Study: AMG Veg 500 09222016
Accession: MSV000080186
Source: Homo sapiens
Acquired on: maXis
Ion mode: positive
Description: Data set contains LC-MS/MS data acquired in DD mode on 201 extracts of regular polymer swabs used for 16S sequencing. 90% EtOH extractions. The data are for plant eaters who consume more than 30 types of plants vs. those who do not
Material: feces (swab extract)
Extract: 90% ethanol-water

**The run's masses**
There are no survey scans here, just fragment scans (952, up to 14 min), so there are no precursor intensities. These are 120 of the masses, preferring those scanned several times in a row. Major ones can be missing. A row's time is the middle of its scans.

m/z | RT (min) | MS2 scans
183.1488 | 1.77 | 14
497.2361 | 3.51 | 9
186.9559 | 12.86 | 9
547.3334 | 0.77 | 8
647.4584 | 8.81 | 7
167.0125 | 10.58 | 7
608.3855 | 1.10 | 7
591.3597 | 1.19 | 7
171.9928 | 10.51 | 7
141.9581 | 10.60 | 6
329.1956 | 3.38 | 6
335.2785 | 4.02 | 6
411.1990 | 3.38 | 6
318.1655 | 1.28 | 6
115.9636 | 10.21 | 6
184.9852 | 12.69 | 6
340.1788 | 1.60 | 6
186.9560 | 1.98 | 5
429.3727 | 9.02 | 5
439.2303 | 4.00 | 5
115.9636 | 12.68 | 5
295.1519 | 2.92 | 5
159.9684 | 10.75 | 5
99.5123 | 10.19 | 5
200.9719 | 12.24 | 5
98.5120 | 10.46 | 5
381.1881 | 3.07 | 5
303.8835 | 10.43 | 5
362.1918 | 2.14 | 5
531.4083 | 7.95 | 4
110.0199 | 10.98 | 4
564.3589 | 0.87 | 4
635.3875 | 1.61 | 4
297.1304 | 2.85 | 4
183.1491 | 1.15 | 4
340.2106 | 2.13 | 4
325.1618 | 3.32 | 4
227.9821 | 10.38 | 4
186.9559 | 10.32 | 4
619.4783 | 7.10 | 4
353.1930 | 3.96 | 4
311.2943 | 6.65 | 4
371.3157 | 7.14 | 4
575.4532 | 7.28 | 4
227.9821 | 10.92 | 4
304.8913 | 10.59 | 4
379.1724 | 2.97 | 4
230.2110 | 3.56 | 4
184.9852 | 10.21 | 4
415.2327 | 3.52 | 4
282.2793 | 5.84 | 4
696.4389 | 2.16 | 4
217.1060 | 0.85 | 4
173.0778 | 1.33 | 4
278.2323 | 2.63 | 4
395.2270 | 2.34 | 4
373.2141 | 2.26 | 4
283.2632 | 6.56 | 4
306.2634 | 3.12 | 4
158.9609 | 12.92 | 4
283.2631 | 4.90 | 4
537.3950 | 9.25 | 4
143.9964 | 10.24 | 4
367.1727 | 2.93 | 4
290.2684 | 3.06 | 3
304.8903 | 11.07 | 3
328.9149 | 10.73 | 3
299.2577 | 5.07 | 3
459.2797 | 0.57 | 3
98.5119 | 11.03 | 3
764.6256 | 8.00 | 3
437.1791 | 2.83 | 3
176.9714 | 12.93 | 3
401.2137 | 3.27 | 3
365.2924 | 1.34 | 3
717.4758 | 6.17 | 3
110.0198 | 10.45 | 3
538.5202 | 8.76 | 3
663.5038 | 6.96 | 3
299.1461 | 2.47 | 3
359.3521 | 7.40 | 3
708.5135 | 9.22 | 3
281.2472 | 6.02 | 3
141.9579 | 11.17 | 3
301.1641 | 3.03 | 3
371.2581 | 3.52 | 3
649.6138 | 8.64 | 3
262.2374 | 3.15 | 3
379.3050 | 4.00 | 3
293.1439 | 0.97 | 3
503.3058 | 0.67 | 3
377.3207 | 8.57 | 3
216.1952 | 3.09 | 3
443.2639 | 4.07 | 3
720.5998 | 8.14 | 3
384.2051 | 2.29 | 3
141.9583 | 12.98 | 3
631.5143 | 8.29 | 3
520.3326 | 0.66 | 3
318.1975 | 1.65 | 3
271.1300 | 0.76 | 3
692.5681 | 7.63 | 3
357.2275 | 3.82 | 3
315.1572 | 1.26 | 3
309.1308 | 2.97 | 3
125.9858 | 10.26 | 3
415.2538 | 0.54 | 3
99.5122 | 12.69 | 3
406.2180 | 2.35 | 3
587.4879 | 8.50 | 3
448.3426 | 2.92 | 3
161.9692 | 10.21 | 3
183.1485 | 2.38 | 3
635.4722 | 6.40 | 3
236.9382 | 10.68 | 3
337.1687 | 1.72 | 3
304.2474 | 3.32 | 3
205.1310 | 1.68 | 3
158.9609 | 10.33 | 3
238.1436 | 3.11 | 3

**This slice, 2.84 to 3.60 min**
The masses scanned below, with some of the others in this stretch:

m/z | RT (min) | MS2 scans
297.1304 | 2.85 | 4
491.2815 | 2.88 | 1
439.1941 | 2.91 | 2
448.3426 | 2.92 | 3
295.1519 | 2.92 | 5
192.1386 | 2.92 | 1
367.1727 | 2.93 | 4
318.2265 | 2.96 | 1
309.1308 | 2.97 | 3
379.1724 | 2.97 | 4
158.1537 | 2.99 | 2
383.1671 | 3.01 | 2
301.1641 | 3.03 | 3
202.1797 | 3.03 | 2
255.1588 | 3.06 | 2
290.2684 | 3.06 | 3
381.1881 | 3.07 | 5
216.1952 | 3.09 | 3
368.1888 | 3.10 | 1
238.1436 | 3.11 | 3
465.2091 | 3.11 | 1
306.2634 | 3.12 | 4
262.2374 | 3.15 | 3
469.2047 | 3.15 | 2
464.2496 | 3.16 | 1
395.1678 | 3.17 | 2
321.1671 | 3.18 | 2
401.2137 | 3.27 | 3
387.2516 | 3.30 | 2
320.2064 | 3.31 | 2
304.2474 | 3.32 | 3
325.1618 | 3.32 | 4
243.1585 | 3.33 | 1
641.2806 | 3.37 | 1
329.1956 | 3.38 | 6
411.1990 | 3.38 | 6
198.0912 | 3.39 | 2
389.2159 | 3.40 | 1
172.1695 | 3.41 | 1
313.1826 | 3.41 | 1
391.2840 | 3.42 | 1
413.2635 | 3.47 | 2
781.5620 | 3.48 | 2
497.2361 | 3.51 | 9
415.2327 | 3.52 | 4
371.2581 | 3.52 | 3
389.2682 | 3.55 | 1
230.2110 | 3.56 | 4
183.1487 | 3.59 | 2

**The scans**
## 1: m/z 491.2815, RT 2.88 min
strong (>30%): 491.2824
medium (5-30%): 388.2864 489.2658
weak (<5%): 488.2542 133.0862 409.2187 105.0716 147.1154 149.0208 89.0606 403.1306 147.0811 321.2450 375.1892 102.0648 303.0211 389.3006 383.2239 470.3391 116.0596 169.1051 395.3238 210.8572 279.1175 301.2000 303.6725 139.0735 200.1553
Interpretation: Small ions: 133.0862 C6H13O3+. Often a marker: 133.0862 (polyethylene glycol unit); isomers are possible. No confident formula. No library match.

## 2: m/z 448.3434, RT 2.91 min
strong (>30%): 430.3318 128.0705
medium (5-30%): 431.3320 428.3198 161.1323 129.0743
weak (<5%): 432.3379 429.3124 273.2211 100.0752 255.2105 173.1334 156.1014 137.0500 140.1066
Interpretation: The ion is C27H46NO4+. (p = 1.00). Class: Steroids and steroid derivatives.
Peak assignments: 128.0705: C6H10NO2+; 161.1323: C12H17+; 430.3318: C27H44NO3+ loss of H2O

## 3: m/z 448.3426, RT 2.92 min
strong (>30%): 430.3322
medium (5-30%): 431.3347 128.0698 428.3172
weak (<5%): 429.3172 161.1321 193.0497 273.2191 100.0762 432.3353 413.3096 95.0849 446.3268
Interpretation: The ion is C27H46NO4+. (p = 1.00).
Peak assignments: 128.0698: C6H10NO2+; 161.1321: C12H17+; 430.3322: C27H44NO3+ loss of H2O

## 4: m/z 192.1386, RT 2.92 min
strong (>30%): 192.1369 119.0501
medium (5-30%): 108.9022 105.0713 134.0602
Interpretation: Ion formula probably C12H18NO+.

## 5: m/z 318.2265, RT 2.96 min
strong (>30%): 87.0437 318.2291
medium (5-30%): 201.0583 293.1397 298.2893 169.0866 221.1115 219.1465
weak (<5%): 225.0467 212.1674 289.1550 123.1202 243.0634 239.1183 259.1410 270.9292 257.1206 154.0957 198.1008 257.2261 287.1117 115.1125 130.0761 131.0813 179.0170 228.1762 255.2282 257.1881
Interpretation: Small ions: 87.0437 C4H7O2+. No confident formula. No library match.

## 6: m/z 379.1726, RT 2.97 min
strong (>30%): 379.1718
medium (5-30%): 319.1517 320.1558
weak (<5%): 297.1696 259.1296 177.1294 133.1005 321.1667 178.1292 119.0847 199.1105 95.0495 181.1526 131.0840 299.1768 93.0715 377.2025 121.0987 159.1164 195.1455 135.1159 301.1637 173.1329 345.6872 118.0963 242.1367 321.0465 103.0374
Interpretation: The ion is C18H28NaO7+. (p = 0.95).
Peak assignments: 95.0495: C6H7O+; 119.0847: C9H11+; 133.1005: C10H13+; 135.1159: C10H15+; 159.1164: C12H15+; 173.1329: C13H17+; 199.1105: C14H15O+; 259.1296: C14H20NaO3+; 297.1696: C16H25O5+ loss of C2H3NaO2; 301.1637: C15H25O6+ loss of C3H3NaO; 319.1517: C16H24NaO5+ loss of C2H4O2; 321.1667: C16H26NaO5+ loss of C2H2O2; 379.1718: C18H28NaO7+ (precursor)

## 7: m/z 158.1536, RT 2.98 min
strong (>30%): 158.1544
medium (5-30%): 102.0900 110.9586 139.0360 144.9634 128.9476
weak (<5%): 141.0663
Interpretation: Ion formula probably C9H20NO+. This scan alone may not settle the call.

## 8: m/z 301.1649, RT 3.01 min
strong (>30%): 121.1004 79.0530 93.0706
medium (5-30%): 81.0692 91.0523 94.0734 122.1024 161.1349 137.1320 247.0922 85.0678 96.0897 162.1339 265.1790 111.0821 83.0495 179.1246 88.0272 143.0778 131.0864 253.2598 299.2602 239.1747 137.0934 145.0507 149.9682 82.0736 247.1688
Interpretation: The ion is C15H25O6+. (p = 0.95).
Peak assignments: 81.0692: C6H9+; 83.0495: C5H7O+; 93.0706: C7H9+; 121.1004: C9H13+; 137.1320: C10H17+

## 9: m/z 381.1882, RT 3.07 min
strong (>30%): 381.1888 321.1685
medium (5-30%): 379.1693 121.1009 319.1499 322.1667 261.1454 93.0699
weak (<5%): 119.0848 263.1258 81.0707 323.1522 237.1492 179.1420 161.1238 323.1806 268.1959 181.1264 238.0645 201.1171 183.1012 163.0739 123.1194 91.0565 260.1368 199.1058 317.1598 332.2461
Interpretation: Ion C18H30NaO7+, likely [M+Na]+ of C18H30O7; structure open. (p = 0.92).
Chance of each structure for C18H30O7 [M+Na]+: 0.15 2-[6-(2,4-diacetyloxybutyl)-3-methyloxan-2-yl]ethyl acetate, CC(=O)OCCC(CC1CCC(C)C(CCOC(C)=O)O1)OC(C)=O; 0.85 none of these
Peak assignments: 81.0707: C6H9+; 93.0699: C7H9+; 119.0848: C9H11+; 121.1009: C9H13+; 179.1420: C12H19O+; 183.1012: C10H15O3+; 237.1492: C14H21O3+; 261.1454: C14H22NaO3+; 319.1499: C16H24NaO5+ loss of C2H6O2; 323.1806: C16H28NaO5+ loss of C2H2O2; 381.1888: C18H30NaO7+ (precursor)

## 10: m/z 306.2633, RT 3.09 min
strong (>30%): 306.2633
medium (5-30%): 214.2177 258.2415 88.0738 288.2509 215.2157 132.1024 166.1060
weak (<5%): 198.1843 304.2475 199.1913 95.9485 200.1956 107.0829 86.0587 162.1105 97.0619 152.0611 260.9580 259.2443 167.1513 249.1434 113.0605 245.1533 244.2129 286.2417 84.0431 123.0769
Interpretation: Ion formula probably C16H36NO4+.

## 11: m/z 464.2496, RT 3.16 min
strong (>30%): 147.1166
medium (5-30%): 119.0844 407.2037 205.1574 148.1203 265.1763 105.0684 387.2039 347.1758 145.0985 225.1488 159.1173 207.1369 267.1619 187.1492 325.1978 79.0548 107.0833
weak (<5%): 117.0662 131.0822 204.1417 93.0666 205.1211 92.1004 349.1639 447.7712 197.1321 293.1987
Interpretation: Small ions: 159.1173 C12H15+, 147.1166 C11H15+, 119.0844 C9H11+, 79.0548 C6H7+. No confident formula. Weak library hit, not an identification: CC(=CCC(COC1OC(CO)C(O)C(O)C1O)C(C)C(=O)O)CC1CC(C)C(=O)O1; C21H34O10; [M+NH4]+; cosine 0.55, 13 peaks.

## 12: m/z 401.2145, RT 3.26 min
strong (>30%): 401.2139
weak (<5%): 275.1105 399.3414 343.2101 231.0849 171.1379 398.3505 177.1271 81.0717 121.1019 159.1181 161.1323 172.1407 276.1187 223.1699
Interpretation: Ion C18H34NaO8+, likely [M+Na]+ of C18H34O8; structure open. (p = 0.92). Class: Carboxylic acids and derivatives.
Chance of each structure for C18H34O8 [M+Na]+: 0.40 CCCCCCCC(=O)OCCOCCOCCOCCOCC(=O)O; 0.23 CCCCC(CC)C(=O)OCCOCCOCCOCCOCC(=O)O; 0.37 none of these
Peak assignments: 161.1323: C12H17+; 171.1379: C10H19O2+; 177.1271: C12H17O+; 223.1699: C14H23O2+; 231.0849: C10H15O6+; 401.2139: C18H34NaO8+ (precursor)

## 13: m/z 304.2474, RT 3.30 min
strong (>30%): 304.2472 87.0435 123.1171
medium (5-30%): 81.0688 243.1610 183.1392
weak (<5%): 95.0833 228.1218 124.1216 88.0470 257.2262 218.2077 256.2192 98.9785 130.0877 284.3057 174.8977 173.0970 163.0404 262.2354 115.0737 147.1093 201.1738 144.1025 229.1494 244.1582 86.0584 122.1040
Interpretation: Small ions: 87.0435 C4H7O2+, 81.0688 C6H9+. Ranked ion formulas (unconfirmed): C16H34NO4+, score 0.45. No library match.

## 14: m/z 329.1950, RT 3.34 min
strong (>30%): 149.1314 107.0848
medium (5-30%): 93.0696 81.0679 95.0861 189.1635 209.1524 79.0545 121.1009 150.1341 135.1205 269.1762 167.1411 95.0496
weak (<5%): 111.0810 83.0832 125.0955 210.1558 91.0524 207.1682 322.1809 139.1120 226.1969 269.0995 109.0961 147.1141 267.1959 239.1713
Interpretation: Ion C17H29O6+, likely [M+H]+ of C17H28O6; structure open. (p = 0.92).
Peak assignments: 79.0545: C6H7+; 93.0696: C7H9+; 95.0496: C6H7O+; 95.0861: C7H11+; 107.0848: C8H11+; 111.0810: C7H11O+; 121.1009: C9H13+; 125.0955: C8H13O+; 149.1314: C11H17+; 189.1635: C14H21+; 209.1524: C13H21O2+

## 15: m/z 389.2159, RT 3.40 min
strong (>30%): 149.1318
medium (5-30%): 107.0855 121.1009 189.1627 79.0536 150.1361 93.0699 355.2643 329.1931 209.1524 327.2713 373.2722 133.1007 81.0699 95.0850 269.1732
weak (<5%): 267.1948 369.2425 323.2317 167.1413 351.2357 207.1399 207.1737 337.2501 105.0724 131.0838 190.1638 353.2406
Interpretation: Ion C19H33O8+, likely [M+H]+ of C19H32O8; structure open. (p = 0.97). Class: Carboxylic acids and derivatives.
Peak assignments: 79.0536: C6H7+; 81.0699: C6H9+; 93.0699: C7H9+; 95.0850: C7H11+; 107.0855: C8H11+; 121.1009: C9H13+; 133.1007: C10H13+; 149.1318: C11H17+; 189.1627: C14H21+; 209.1524: C13H21O2+; 267.1948: C16H27O3+; 269.1732: C15H25O4+

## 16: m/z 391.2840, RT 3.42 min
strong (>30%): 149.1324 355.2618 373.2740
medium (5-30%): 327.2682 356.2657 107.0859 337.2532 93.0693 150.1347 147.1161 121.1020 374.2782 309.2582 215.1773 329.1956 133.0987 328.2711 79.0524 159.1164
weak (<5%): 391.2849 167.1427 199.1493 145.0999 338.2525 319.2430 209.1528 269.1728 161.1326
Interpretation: The ion is C24H39O4+. (p = 1.00). Class: Steroids and steroid derivatives.
Peak assignments: 93.0693: C7H9+; 107.0859: C8H11+; 145.0999: C11H13+; 147.1161: C11H15+; 149.1324: C11H17+; 159.1164: C12H15+; 167.1427: C11H19O+; 309.2582: C23H33+; 319.2430: C24H31+; 327.2682: C23H35O+ loss of CH2O2 + H2O; 337.2532: C24H33O+ loss of 3 H2O; 355.2618: C24H35O2+ loss of 2 H2O; 373.2740: C24H37O3+ loss of H2O; 391.2849: C24H39O4+ (precursor)

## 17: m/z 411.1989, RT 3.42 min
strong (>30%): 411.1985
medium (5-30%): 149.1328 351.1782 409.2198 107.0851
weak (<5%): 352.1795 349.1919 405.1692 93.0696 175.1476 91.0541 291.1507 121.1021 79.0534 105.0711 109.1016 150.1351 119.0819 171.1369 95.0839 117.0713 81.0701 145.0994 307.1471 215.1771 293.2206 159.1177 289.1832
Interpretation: Comes out with scan 15, and together they fit one molecule, C19H32O8, as [M+H]+ there and [M+Na]+ here. The ion is then C19H32NaO8+.
Peak assignments: 79.0534: C6H7+; 81.0701: C6H9+; 91.0541: C7H7+; 93.0696: C7H9+; 107.0851: C8H11+; 109.1016: C8H13+; 149.1328: C11H17+; 171.1369: C10H19O2+; 175.1476: C13H19+; 351.1782: C17H28NaO6+ loss of C2H4O2; 411.1985: C19H32NaO8+ (precursor)

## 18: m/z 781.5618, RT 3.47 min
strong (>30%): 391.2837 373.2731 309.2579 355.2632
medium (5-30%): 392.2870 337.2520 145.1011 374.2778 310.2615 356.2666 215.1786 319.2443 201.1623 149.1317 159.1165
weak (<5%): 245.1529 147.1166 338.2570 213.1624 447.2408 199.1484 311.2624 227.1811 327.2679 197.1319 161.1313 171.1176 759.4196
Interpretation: The ion is C48H77O8+. (p = 1.00). Class: Steroids and steroid derivatives.
Peak assignments: 145.1011: C11H13+; 147.1166: C11H15+; 149.1317: C11H17+; 159.1165: C12H15+; 199.1484: C15H19+; 201.1623: C15H21+; 213.1624: C16H21+; 215.1786: C16H23+; 245.1529: C16H21O2+; 309.2579: C23H33+; 337.2520: C24H33O+; 355.2632: C24H35O2+; 373.2731: C24H37O3+; 391.2837: C24H39O4+

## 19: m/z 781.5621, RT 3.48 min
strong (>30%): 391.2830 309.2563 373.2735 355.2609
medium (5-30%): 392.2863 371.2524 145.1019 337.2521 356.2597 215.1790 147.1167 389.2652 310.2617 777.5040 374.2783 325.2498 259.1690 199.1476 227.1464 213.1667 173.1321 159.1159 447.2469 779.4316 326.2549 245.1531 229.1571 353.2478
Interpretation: The ion is C48H77O8+. (p = 1.00).
Peak assignments: 147.1167: C11H15+; 159.1159: C12H15+; 173.1321: C13H17+; 199.1476: C15H19+; 215.1790: C16H23+; 229.1571: C16H21O+; 245.1531: C16H21O2+; 259.1690: C17H23O2+; 309.2563: C23H33+; 337.2521: C24H33O+; 353.2478: C24H33O2+; 355.2609: C24H35O2+; 373.2735: C24H37O3+; 391.2830: C24H39O4+

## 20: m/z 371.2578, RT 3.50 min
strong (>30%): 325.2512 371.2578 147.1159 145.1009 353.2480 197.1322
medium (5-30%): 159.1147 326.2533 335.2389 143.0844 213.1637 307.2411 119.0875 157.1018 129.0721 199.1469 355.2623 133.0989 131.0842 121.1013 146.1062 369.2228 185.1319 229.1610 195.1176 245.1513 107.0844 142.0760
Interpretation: The ion is C24H35O3+. (p = 1.00). Class: Steroids and steroid derivatives.
Peak assignments: 107.0844: C8H11+; 121.1013: C9H13+; 143.0844: C11H11+; 145.1009: C11H13+; 147.1159: C11H15+; 157.1018: C12H13+; 185.1319: C14H17+; 197.1322: C15H17+; 199.1469: C15H19+; 213.1637: C16H21+; 307.2411: C23H31+ loss of CH2O2 + H2O; 325.2512: C23H33O+ loss of CH2O2; 353.2480: C24H33O2+ loss of H2O; 371.2578: C24H35O3+ (precursor)

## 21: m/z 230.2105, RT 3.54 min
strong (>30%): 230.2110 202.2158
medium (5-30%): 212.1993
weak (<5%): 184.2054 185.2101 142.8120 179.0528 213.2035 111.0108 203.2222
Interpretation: Ion C13H28NO2+, likely [M+H]+ of C13H27NO2; structure open. (p = 0.97).
Peak assignments: 184.2054: C12H26N+ loss of CH2O2; 202.2158: C12H28NO+ loss of CO; 212.1993: C13H26NO+ loss of H2O; 230.2110: C13H28NO2+ (precursor)

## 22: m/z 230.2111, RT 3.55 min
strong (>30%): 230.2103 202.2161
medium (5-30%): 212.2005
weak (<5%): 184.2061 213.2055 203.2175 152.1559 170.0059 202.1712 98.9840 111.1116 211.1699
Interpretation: Ion C13H28NO2+, likely [M+H]+ of C13H27NO2; structure open. (p = 0.97).
Peak assignments: 202.2161: C12H28NO+ loss of CO; 212.2005: C13H26NO+ loss of H2O; 230.2103: C13H28NO2+ (precursor)

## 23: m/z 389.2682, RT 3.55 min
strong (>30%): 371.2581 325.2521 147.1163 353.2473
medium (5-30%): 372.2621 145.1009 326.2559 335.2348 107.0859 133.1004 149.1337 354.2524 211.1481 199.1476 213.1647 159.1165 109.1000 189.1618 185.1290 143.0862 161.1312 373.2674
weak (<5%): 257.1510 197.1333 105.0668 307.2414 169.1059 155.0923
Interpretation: Tentatively 3,12-Diketocholanic acid, CC(CCC(=O)O)C1CCC2C3CCC4CC(=O)CCC4(C)C3CC(=O)C12C or a related isomer (C24H36O4, [M+H]+). (p = 0.51). Class: Steroids and steroid derivatives.
Chance of each structure for C24H36O4 [M+H]+: 0.32 3,12-Diketocholanic acid, CC(CCC(=O)O)C1CCC2C3CCC4CC(=O)CCC4(C)C3CC(=O)C12C; 0.05 7,12-Dioxo-5beta-cholan-24-oic acid, CC(CCC(=O)O)C1CCC2C3C(=O)CC4CCCCC4(C)C3CC(=O)C12C; 0.63 none of these
Peak assignments: 107.0859: C8H11+; 109.1000: C8H13+; 133.1004: C10H13+; 143.0862: C11H11+; 145.1009: C11H13+; 147.1163: C11H15+; 159.1165: C12H15+; 161.1312: C12H17+; 199.1476: C15H19+; 211.1481: C16H19+; 307.2414: C23H31+; 325.2521: C23H33O+ loss of CH2O2 + H2O; 335.2348: C24H31O+ loss of 3 H2O; 353.2473: C24H33O2+ loss of 2 H2O; 371.2581: C24H35O3+ loss of H2O

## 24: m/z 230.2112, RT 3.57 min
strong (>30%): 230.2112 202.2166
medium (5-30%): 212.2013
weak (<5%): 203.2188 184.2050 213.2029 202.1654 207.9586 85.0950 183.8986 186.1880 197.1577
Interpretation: Ion C13H28NO2+, likely [M+H]+ of C13H27NO2; structure open. (p = 0.98).
Peak assignments: 184.2050: C12H26N+ loss of CH2O2; 202.2166: C12H28NO+ loss of CO; 212.2013: C13H26NO+ loss of H2O; 230.2112: C13H28NO2+ (precursor)

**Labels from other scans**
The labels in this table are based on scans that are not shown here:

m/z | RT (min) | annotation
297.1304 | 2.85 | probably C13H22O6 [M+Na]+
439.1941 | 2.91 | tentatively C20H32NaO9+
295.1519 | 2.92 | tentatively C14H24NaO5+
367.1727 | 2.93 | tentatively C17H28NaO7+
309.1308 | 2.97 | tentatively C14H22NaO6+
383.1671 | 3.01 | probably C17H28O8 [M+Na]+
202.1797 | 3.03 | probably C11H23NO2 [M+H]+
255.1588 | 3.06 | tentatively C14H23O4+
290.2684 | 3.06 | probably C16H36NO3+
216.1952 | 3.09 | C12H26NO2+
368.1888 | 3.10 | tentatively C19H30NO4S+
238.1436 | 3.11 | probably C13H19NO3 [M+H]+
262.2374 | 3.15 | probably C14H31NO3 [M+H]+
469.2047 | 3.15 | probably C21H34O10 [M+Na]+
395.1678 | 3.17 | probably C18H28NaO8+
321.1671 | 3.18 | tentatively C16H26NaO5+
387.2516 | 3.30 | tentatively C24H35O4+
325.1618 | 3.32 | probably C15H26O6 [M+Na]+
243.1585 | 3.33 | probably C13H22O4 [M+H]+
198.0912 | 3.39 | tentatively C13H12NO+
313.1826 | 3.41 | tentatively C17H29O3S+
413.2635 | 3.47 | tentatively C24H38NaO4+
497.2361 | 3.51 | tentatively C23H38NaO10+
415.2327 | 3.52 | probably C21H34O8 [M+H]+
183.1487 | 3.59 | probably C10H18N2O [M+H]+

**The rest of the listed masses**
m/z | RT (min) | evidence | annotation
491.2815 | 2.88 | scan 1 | no label
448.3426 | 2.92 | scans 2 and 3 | C27H46NO4+
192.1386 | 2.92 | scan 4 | tentatively C12H18NO+
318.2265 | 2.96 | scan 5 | no label
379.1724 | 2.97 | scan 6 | C18H28NaO7+
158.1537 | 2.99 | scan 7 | tentatively C9H20NO+
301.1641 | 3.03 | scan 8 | C15H25O6+
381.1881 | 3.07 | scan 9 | probably C18H30O7 [M+Na]+
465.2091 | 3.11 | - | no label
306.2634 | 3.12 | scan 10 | tentatively C16H36NO4+
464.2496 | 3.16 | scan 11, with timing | probably [M+NH4]+ of the molecule that gives 469.2047 (C21H34O10)
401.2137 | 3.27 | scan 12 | probably C18H34O8 [M+Na]+
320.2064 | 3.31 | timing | probably [M+NH4]+ of the molecule that gives 325.1618 (C15H26O6)
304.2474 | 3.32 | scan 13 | no label
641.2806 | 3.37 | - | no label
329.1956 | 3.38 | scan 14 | probably C17H28O6 [M+H]+
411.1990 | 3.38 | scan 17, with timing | probably [M+Na]+ of the molecule that gives 389.2159 (C19H32O8)
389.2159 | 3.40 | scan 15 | probably C19H32O8 [M+H]+
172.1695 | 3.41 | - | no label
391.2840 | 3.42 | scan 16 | C24H39O4+
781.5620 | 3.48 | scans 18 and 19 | C48H77O8+
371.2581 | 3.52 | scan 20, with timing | probably [M+H-H2O]+ of the molecule that gives 389.2682 (tentatively 3,12-Diketocholanic acid or an isomer)
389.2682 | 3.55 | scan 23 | tentatively 3,12-Diketocholanic acid or an isomer, C24H36O4 [M+H]+
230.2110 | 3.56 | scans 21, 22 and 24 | probably C13H27NO2 [M+H]+

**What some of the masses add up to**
- At 3.15 min, 2 masses probably come from one molecule, C21H34O10: 469.2047 [M+Na]+ and 464.2496 [M+NH4]+.
- At 3.32 min, 2 masses probably come from one molecule, C15H26O6: 325.1618 [M+Na]+ and 320.2064 [M+NH4]+.
- At 3.40 min, 2 masses probably come from one molecule, C19H32O8: 389.2159 [M+H]+ and 411.1990 [M+Na]+.
- At 3.55 min, 2 masses probably come from one molecule, tentatively 3,12-Diketocholanic acid or an isomer (C24H36O4): 389.2682 [M+H]+ and 371.2581 [M+H-H2O]+.